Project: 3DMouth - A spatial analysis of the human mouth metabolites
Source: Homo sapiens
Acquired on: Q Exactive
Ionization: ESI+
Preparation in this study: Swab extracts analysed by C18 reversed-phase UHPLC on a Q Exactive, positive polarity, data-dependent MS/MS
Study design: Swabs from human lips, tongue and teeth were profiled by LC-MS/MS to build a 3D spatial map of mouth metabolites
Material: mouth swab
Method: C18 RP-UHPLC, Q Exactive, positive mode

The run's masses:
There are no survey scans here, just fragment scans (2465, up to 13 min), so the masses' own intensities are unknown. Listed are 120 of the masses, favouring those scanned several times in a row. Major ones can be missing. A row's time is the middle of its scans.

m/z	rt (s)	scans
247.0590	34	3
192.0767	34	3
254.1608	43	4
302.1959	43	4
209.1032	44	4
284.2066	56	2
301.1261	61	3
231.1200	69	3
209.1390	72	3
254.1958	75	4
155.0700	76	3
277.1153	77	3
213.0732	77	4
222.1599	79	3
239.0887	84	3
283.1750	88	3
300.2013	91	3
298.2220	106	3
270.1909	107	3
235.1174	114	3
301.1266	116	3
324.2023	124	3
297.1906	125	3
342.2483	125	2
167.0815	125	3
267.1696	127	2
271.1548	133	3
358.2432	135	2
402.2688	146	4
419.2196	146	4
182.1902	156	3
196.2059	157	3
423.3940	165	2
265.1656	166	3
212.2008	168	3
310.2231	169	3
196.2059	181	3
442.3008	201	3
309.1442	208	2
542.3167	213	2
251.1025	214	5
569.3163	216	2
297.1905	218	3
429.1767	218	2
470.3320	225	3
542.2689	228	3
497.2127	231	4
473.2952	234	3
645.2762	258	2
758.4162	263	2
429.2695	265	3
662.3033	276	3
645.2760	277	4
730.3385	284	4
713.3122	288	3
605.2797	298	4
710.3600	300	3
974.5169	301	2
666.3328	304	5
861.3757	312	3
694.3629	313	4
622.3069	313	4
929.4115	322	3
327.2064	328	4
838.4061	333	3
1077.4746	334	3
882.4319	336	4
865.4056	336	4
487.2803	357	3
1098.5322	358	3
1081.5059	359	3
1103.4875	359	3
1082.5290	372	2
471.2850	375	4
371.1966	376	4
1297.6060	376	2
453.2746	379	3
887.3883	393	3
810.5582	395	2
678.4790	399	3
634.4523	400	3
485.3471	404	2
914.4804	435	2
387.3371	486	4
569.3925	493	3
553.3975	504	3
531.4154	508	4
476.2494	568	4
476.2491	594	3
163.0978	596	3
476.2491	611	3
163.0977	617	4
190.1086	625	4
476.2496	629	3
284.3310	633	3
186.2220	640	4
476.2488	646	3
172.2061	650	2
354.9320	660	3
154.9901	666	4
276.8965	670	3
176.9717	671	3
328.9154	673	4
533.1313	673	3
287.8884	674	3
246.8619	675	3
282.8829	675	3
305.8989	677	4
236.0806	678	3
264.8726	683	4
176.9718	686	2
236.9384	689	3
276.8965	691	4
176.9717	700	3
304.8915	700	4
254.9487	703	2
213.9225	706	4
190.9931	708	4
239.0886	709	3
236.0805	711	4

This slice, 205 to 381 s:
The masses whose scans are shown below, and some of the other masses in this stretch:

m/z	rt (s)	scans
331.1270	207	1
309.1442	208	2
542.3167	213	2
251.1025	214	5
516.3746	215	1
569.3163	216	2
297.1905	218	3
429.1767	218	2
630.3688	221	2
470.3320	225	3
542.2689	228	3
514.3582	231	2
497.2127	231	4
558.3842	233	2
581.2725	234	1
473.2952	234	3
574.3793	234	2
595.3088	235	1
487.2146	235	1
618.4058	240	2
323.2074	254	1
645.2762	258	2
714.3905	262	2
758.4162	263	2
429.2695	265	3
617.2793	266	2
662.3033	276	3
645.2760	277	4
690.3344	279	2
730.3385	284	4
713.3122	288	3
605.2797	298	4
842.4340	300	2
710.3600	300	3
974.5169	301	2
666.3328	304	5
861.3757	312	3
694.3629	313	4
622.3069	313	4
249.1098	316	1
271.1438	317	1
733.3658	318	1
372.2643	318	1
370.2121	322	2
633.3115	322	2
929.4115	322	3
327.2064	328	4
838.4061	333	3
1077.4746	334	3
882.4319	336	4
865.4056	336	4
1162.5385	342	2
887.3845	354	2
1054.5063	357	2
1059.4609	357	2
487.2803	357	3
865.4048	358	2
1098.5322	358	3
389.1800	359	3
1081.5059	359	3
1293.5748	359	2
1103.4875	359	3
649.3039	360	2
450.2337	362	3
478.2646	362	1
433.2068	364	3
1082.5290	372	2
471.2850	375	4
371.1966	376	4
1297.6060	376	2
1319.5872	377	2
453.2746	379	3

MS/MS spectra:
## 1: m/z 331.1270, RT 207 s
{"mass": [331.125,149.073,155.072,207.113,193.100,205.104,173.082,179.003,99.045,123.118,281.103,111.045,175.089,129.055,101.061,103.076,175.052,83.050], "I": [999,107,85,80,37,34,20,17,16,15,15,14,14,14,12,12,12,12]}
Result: Composition C15H20N2NaO5+; not identified further. This ion alone may not settle the call.
Annotated peaks: 83.050 C5H7O+; 99.045 C5H7O2+; 101.061 C5H9O2+; 103.076 C5H11O2+; 111.045 C6H7O2+; 123.118 C9H15+; 129.055 C6H9O3+; 149.073 C8H9N2O+; 175.089 C10H11N2O+; 331.125 C15H20N2NaO5+ precursor

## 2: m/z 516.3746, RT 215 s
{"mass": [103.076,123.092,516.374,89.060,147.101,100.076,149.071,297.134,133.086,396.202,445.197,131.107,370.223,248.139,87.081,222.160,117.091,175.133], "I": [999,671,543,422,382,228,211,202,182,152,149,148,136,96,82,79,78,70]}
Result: Composition C24H54NO10+; not identified further. Likely class: Organooxygen compounds.
Annotated peaks: 87.081 C5H11O+; 89.060 C4H9O2+; 103.076 C5H11O2+; 117.091 C6H13O2+; 131.107 C7H15O2+; 147.101 C7H15O3+; 175.133 C9H19O3+; 516.374 C24H54NO10+ precursor

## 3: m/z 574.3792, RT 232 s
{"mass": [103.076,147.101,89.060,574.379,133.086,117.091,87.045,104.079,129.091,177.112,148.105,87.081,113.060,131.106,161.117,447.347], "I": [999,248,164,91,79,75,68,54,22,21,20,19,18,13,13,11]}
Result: [M+NH4]+ of C26H52O12; best candidate, uncertain: C=CCOCCOCCOCCOCCOCCOCCOCCOCCOCCOCCOCCOC. Likely class: Organooxygen compounds.
Annotated peaks: 87.045 C4H7O2+; 89.060 C4H9O2+; 103.076 C5H11O2+; 117.091 C6H13O2+; 147.101 C7H15O3+; 574.379 C26H56NO12+ precursor
Structure candidates for C26H52O12 [M+NH4]+, most likely first: 50% C=CCOCCOCCOCCOCCOCCOCCOCCOCCOCCOCCOCCOC; 6% COCCOCCOCCOCCOCCOCCOCCOCCOCCOCCOC1CCCCO1; 5% COCCOCCOCCOCCOCCOCCOCCOCCOCCOCCC(=O)OC(C)(C)C; 39% not listed

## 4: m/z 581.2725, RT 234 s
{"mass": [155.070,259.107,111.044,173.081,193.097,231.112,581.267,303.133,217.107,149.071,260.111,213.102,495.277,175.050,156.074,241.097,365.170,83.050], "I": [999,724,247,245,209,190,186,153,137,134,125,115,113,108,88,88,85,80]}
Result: Losses from the precursor: C3H2O3 to 495.277. Candidate ion formulas, none certain: C28H41N2O11+, score 0.20. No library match.

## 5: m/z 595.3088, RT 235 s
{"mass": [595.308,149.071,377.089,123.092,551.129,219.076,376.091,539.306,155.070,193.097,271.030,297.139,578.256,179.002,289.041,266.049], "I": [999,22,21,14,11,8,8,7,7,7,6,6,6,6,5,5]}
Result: Appears at about the same time as scan 3, and the two masses fit one molecule, C26H52O12, as [M+NH4]+ there and [M+K]+ here. That would make the ion C26H52KO12+.

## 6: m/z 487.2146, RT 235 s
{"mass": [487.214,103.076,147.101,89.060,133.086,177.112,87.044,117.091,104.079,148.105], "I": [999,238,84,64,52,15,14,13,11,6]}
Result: Ion C21H36NaO11+, likely [M+Na]+ of C21H36O11; structure open. This ion alone may not settle the call.
Annotated peaks: 87.044 C4H7O2+; 89.060 C4H9O2+; 103.076 C5H11O2+; 117.091 C6H13O2+; 147.101 C7H15O3+; 177.112 C8H17O4+; 487.214 C21H36NaO11+ precursor

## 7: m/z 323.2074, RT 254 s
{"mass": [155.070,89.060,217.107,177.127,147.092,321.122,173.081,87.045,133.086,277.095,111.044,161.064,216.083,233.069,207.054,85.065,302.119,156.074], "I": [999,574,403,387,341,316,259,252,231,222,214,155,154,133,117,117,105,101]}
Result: Composition C15H31O7+; not identified further. This ion alone may not settle the call.
Annotated peaks: 85.065 C5H9O+; 87.045 C4H7O2+; 89.060 C4H9O2+; 111.044 C6H7O2+; 177.127 C12H17O+

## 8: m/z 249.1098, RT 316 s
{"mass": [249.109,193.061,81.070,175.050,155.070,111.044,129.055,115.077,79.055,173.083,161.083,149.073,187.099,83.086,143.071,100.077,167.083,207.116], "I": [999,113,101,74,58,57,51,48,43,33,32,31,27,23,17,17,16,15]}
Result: Ion C12H18NaO4+, likely [M+Na]+ of C12H18O4; structure open.
Annotated peaks: 79.055 C6H7+; 81.070 C6H9+; 83.086 C6H11+; 111.044 C6H7O2+; 115.077 C6H11O2+; 129.055 C6H9O3+; 143.071 C7H11O3+; 161.083 C7H13O4+ loss of C5H5Na; 187.099 C9H15O4+ loss of C3H3Na; 249.109 C12H18NaO4+ precursor

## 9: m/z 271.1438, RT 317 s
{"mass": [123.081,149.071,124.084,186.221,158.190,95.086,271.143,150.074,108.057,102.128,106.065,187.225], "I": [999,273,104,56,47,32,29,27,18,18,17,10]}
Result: Ion C16H19N2O2+, likely [M+H]+ of C16H18N2O2; structure open.
Annotated peaks: 123.081 C8H11O+; 149.071 C8H9N2O+; 271.143 C16H19N2O2+ precursor

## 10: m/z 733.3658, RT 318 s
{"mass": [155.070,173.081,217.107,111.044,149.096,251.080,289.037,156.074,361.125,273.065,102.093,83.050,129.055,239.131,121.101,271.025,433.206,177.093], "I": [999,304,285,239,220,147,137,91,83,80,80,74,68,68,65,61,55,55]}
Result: Formula only (level 4): C42H48N6O6, [M+H]+.
Annotated peaks: 83.050 C5H7O+; 102.093 C5H12NO+; 111.044 C6H7O2+; 121.101 C9H13+; 129.055 C6H9O3+; 149.096 C10H13O+; 177.093 C11H13O2+

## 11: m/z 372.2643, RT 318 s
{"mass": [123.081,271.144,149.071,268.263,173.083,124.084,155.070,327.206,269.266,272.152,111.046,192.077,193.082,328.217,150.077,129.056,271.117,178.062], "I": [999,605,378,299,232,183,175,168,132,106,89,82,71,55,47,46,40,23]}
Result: Losses from the precursor: C2H7N to 327.206. Candidate ion formulas, none certain: C22H34N3O2+, score 0.18. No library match.

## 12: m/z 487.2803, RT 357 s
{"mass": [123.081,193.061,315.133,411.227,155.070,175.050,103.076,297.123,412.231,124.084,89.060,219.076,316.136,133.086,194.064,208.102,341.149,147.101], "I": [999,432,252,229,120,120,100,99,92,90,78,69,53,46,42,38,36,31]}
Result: Best ion formula, uncertain: C25H44O7P+. This ion alone may not settle the call.
Annotated peaks: 103.076 C5H11O2+; 123.081 C8H11O+; 315.133 C15H24O5P+; 411.227 C22H36O5P+ loss of C3H8O2

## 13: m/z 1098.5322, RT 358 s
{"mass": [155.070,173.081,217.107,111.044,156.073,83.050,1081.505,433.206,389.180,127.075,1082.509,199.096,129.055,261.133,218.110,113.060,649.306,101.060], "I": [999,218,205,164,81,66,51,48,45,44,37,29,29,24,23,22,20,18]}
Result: Ion C50H84NO25+, likely [M+NH4]+ of C50H80O25; structure open.
Annotated peaks: 83.050 C5H7O+; 111.044 C6H7O2+; 127.075 C7H11O2+; 217.107 C10H17O5+; 1081.505 C50H81O25+ loss of NH3

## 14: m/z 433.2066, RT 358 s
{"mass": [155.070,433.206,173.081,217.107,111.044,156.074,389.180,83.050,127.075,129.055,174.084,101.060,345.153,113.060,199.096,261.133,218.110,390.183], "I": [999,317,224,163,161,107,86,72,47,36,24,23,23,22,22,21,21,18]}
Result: [M+H]+ of C20H32O10; best candidate, uncertain: 1,4,7,14,17,20-hexaoxacyclohexacosane-8,13,21,26-tetrone, O=C1CCCCC(=O)OCCOCCOC(=O)CCCCC(=O)OCCOCCO1. Likely class: Carboxylic acids and derivatives.
Annotated peaks: 83.050 C5H7O+; 111.044 C6H7O2+; 127.075 C7H11O2+; 217.107 C10H17O5+; 389.180 C18H29O9+ loss of C2H4O; 433.206 C20H33O10+ precursor
Structure candidates for C20H32O10 [M+H]+, most likely first: 67% 1,4,7,14,17,20-hexaoxacyclohexacosane-8,13,21,26-tetrone, O=C1CCCCC(=O)OCCOCCOC(=O)CCCCC(=O)OCCOCCO1; 33% not listed

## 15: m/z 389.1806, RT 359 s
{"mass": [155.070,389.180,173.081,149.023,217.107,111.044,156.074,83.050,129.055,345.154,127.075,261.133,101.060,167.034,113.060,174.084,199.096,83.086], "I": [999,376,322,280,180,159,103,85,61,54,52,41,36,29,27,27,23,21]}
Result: [M+H]+ of C18H28O9; best candidate, uncertain: 1,4,7,14,17-pentaoxacyclotricosane-8,13,18,23-tetrone, O=C1CCCCC(=O)OCCOC(=O)CCCCC(=O)OCCOCCO1.
Annotated peaks: 83.050 C5H7O+; 111.044 C6H7O2+; 127.075 C7H11O2+; 129.055 C6H9O3+; 149.023 C8H5O3+; 217.107 C10H17O5+; 261.133 C12H21O6+; 345.154 C16H25O8+ loss of C2H4O; 389.180 C18H29O9+ precursor
Structure candidates for C18H28O9 [M+H]+, most likely first: 65% 1,4,7,14,17-pentaoxacyclotricosane-8,13,18,23-tetrone, O=C1CCCCC(=O)OCCOC(=O)CCCCC(=O)OCCOCCO1; 35% not listed

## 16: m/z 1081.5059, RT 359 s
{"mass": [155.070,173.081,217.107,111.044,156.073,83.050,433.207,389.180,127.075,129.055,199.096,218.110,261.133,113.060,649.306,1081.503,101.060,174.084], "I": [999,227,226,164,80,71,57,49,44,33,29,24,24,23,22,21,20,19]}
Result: Comes out with scan 13, and together they fit one molecule, C50H80O25, as [M+NH4]+ there and [M+H]+ here. So this ion is probably C50H81O25+.
Annotated peaks: 83.050 C5H7O+; 111.044 C6H7O2+; 127.075 C7H11O2+; 217.107 C10H17O5+; 1081.503 C50H81O25+ precursor

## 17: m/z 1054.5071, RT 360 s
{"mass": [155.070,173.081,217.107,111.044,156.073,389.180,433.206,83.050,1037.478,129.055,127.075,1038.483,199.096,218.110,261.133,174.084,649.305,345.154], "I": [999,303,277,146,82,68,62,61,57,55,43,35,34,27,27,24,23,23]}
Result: Best ion formula, uncertain: C48H80NO24+.
Annotated peaks: 83.050 C5H7O+; 111.044 C6H7O2+; 127.075 C7H11O2+; 129.055 C6H9O3+; 217.107 C10H17O5+; 1037.478 C48H77O24+ loss of NH3

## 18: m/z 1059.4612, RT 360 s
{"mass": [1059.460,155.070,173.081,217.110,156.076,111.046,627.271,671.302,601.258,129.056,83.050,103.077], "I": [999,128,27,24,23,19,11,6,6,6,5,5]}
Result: Ion C48H76NaO24+, likely [M+Na]+ of C48H76O24; structure open. This ion alone may not settle the call.
Annotated peaks: 83.050 C5H7O+; 111.046 C6H7O2+; 129.056 C6H9O3+; 217.110 C10H17O5+; 1059.460 C48H76NaO24+ precursor

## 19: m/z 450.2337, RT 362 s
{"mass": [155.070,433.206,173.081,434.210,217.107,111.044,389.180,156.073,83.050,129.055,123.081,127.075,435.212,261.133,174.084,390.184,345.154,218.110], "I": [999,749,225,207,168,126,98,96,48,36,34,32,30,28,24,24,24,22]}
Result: [M+NH4]+ of C20H32O10, probably 1,4,7,14,17,20-hexaoxacyclohexacosane-8,13,21,26-tetrone, O=C1CCCCC(=O)OCCOCCOC(=O)CCCCC(=O)OCCOCCO1. Likely class: Carboxylic acids and derivatives.
Annotated peaks: 83.050 C5H7O+; 111.044 C6H7O2+; 217.107 C10H17O5+; 389.180 C18H29O9+ loss of C2H7NO; 433.206 C20H33O10+ loss of NH3
Structure candidates for C20H32O10 [M+NH4]+, most likely first: 74% 1,4,7,14,17,20-hexaoxacyclohexacosane-8,13,21,26-tetrone, O=C1CCCCC(=O)OCCOCCOC(=O)CCCCC(=O)OCCOCCO1; 26% not listed

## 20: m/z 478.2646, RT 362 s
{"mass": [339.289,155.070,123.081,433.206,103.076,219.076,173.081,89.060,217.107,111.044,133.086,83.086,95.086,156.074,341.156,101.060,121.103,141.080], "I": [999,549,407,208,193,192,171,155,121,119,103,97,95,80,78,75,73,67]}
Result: Losses from the precursor: C2H7N to 433.206. Small ions: 121.103 C9H13+, 89.060 C4H9O2+, 83.086 C6H11+. Often a marker: 89.060 (polyethylene glycol unit); isomers are possible. Candidate ion formulas, none certain: C22H40NO10+, score 0.44. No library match.

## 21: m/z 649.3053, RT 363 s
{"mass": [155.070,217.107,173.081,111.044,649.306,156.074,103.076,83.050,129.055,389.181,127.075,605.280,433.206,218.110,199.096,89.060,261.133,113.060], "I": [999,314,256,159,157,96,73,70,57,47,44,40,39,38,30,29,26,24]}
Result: Best ion formula, uncertain: C30H49O15+.
Annotated peaks: 83.050 C5H7O+; 103.076 C5H11O2+; 111.044 C6H7O2+; 127.075 C7H11O2+; 129.055 C6H9O3+; 217.107 C10H17O5+; 389.181 C18H29O9+; 649.306 C30H49O15+ precursor
Structure candidates for C30H48O15 [M+H]+, most likely first: 22% O=C1CCCCC(=O)OCCOCCOC(=O)CCCCC(=O)OCCOCCOC(=O)CCCCC(=O)OCCOCCO1 (in silico); 78% not listed

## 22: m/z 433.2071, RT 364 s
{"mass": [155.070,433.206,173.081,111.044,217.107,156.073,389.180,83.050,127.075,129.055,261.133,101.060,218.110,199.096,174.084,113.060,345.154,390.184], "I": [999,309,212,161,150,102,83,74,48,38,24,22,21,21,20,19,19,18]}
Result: [M+H]+ of C20H32O10; best candidate, uncertain: 1,4,7,14,17,20-hexaoxacyclohexacosane-8,13,21,26-tetrone, O=C1CCCCC(=O)OCCOCCOC(=O)CCCCC(=O)OCCOCCO1.
Annotated peaks: 83.050 C5H7O+; 111.044 C6H7O2+; 127.075 C7H11O2+; 217.107 C10H17O5+; 389.180 C18H29O9+ loss of C2H4O; 433.206 C20H33O10+ precursor
Structure candidates for C20H32O10 [M+H]+, most likely first: 67% 1,4,7,14,17,20-hexaoxacyclohexacosane-8,13,21,26-tetrone, O=C1CCCCC(=O)OCCOCCOC(=O)CCCCC(=O)OCCOCCO1; 33% not listed

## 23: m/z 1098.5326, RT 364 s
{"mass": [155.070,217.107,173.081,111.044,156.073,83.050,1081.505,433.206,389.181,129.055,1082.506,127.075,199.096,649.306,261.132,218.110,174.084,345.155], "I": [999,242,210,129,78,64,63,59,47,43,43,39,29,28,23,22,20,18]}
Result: Ion C50H84NO25+, likely [M+NH4]+ of C50H80O25; structure open.
Annotated peaks: 83.050 C5H7O+; 111.044 C6H7O2+; 129.055 C6H9O3+; 217.107 C10H17O5+; 1081.505 C50H81O25+ loss of NH3; 1082.506 C49H80NO25+ loss of CH4

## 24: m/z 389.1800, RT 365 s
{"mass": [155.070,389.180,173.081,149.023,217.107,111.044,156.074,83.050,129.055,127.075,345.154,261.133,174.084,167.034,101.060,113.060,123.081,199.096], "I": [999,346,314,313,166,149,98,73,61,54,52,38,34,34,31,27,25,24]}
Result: [M+H]+ of C18H28O9; best candidate, uncertain: 1,4,7,14,17-pentaoxacyclotricosane-8,13,18,23-tetrone, O=C1CCCCC(=O)OCCOC(=O)CCCCC(=O)OCCOCCO1.
Annotated peaks: 83.050 C5H7O+; 111.044 C6H7O2+; 127.075 C7H11O2+; 129.055 C6H9O3+; 149.023 C8H5O3+; 217.107 C10H17O5+; 345.154 C16H25O8+ loss of C2H4O; 389.180 C18H29O9+ precursor
Structure candidates for C18H28O9 [M+H]+, most likely first: 65% 1,4,7,14,17-pentaoxacyclotricosane-8,13,18,23-tetrone, O=C1CCCCC(=O)OCCOC(=O)CCCCC(=O)OCCOCCO1; 35% not listed

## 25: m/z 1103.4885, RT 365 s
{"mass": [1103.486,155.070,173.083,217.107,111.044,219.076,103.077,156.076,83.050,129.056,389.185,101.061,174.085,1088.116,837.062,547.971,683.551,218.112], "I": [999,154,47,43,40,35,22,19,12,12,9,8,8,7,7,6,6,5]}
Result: Appears at about the same time as scan 13, and the two masses fit one molecule, C50H80O25, as [M+NH4]+ there and [M+Na]+ here. Without that clue: Best ion formula, uncertain: C52H79O25+. A better scan would help confirm this.
Annotated peaks: 83.050 C5H7O+; 101.061 C5H9O2+; 103.077 C5H11O2+; 111.044 C6H7O2+; 129.056 C6H9O3+; 217.107 C10H17O5+; 389.185 C18H29O9+; 1103.486 C52H79O25+ precursor
Structure candidates for C52H78O25 [M+H]+, most likely first: 11% COCC1OC(OC2C(COCc3ccccc3)OC(C)C(OC)C2OC)C(OC)C(OC)C1OC1OC(CO)C(OC2OC(CO)C(OC3OC4COC(c5ccccc5)OC4C(O)C3O)C(O)C2O)C(OC)C1OC; 89% not listed

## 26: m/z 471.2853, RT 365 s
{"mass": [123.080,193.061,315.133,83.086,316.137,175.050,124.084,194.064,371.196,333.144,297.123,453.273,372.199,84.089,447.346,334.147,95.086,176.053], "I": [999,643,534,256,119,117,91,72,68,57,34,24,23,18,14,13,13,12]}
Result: Best ion formula, uncertain: C27H39N2O5+.
Annotated peaks: 83.086 C6H11+; 123.080 C8H11O+; 175.050 C9H7N2O2+; 193.061 C9H9N2O3+; 315.133 C17H19N2O4+; 333.144 C17H21N2O5+; 371.196 C21H27N2O4+

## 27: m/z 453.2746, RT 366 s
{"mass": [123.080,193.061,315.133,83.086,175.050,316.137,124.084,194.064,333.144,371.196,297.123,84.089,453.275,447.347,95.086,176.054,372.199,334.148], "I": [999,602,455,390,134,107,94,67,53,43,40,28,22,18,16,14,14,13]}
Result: Best ion formula, uncertain: C27H37N2O4+.
Annotated peaks: 83.086 C6H11+; 123.080 C8H11O+; 175.050 C9H7N2O2+; 193.061 C9H9N2O3+; 315.133 C17H19N2O4+; 371.196 C21H27N2O4+ loss of C6H10; 453.275 C27H37N2O4+ precursor

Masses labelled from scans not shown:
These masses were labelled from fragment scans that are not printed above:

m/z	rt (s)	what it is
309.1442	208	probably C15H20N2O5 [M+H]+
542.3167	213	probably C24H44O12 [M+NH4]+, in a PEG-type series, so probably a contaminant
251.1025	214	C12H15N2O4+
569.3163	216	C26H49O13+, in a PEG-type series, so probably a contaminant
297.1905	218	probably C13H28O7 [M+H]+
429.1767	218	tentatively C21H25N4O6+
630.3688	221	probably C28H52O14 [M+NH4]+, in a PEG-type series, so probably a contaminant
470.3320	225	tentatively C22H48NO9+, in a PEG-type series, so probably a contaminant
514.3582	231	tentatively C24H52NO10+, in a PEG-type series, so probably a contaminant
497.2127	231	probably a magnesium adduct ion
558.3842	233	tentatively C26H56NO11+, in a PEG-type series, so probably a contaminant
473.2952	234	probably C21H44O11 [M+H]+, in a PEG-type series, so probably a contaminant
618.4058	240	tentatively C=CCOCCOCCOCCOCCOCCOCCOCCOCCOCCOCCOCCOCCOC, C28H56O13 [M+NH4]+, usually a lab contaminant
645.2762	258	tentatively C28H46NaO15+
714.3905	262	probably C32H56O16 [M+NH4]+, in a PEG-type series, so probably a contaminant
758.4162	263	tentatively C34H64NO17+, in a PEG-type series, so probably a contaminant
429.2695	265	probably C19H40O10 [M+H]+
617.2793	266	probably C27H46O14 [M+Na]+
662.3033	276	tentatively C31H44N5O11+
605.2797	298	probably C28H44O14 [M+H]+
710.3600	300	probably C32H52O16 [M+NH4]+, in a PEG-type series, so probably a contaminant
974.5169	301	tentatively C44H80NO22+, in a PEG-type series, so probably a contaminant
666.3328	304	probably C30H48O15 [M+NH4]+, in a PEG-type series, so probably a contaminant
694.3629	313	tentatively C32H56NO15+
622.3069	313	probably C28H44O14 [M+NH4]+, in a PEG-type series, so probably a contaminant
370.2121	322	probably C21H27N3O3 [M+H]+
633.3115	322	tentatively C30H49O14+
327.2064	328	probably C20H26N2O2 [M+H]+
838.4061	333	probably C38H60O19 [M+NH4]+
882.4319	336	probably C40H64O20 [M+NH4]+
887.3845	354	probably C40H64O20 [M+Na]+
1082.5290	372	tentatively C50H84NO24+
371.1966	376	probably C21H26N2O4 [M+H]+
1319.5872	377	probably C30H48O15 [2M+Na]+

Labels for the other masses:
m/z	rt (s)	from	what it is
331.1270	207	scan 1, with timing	probably [M+Na]+ of the molecule that gives 309.1442 (C15H20N2O5)
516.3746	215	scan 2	C24H54NO10+
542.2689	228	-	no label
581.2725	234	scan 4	no label
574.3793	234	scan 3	tentatively C=CCOCCOCCOCCOCCOCCOCCOCCOCCOCCOCCOCCOC, C26H52O12 [M+NH4]+, usually a lab contaminant
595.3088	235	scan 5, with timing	probably [M+K]+ of the molecule that gives 574.3793 (tentatively C=CCOCCOCCOCCOCCOCCOCCOCCOCCOCCOCCOCCOC), usually a lab contaminant
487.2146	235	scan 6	probably C21H36O11 [M+Na]+
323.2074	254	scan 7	probably C15H31O7+
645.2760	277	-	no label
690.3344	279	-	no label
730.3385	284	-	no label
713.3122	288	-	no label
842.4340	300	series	likely a PEG-type polymer or detergent, in a series 44.026 Da apart in neutral mass
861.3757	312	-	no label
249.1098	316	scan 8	probably C12H18O4 [M+Na]+
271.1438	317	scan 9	probably C16H18N2O2 [M+H]+
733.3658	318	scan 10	probably C42H48N6O6 [M+H]+
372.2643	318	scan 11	no label
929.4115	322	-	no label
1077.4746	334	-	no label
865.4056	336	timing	probably [M+H]+ of the molecule that gives 882.4319 (C40H64O20)
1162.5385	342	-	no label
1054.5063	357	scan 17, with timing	probably [M+NH4]+ of the molecule that gives 1059.4609 (C48H76O24)
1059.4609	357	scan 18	probably C48H76O24 [M+Na]+
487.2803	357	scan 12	tentatively C25H44O7P+
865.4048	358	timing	probably [M+H]+ of the molecule that gives 887.3845 (C40H64O20)
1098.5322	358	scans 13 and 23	probably C50H80O25 [M+NH4]+
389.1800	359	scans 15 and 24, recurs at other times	tentatively 1,4,7,14,17-pentaoxacyclotricosane-8,13,18,23-tetrone, C18H28O9 [M+H]+, usually a lab contaminant (perhaps background, or a peak's tail)
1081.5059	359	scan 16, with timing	probably [M+H]+ of the molecule that gives 1098.5322 (C50H80O25)
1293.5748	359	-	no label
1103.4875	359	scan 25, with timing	tentatively C52H79O25+, though it may just be [M+Na]+ of the molecule that gives 1098.5322 (C50H80O25)
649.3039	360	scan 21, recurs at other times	tentatively C30H49O15+ (perhaps background, or a peak's tail)
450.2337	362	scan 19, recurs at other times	likely 1,4,7,14,17,20-hexaoxacyclohexacosane-8,13,21,26-tetrone, C20H32O10 [M+NH4]+, usually a lab contaminant (perhaps background, or a peak's tail)
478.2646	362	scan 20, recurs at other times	no label (perhaps background, or a peak's tail)
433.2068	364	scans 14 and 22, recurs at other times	tentatively 1,4,7,14,17,20-hexaoxacyclohexacosane-8,13,21,26-tetrone, C20H32O10 [M+H]+, usually a lab contaminant (perhaps background, or a peak's tail)
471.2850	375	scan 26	tentatively C27H39N2O5+
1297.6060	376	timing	probably [2M+H]+ of the molecule that gives 1319.5872 (C30H48O15)
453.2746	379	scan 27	tentatively C27H37N2O4+

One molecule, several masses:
- At 208 s, 2 masses probably come from one molecule, C15H20N2O5: 309.1442 [M+H]+ and 331.1270 [M+Na]+.
- At 234 s, 2 masses probably come from one molecule, tentatively C=CCOCCOCCOCCOCCOCCOCCOCCOCCOCCOCCOCCOC (C26H52O12), usually a lab contaminant: 574.3793 [M+NH4]+ and 595.3088 [M+K]+.
- At 336 s, 2 masses probably come from one molecule, C40H64O20: 882.4319 [M+NH4]+ and 865.4056 [M+H]+.
- At 354 s, 2 masses probably come from one molecule, C40H64O20: 887.3845 [M+Na]+ and 865.4048 [M+H]+.
- At 357 s, 2 masses probably come from one molecule, C48H76O24: 1059.4609 [M+Na]+ and 1054.5063 [M+NH4]+.
- At 358 s, 2 masses probably come from one molecule, C50H80O25: 1098.5322 [M+NH4]+ and 1081.5059 [M+H]+.
- At 377 s, 2 masses probably come from one molecule, C30H48O15: 1319.5872 [2M+Na]+ and 1297.6060 [2M+H]+.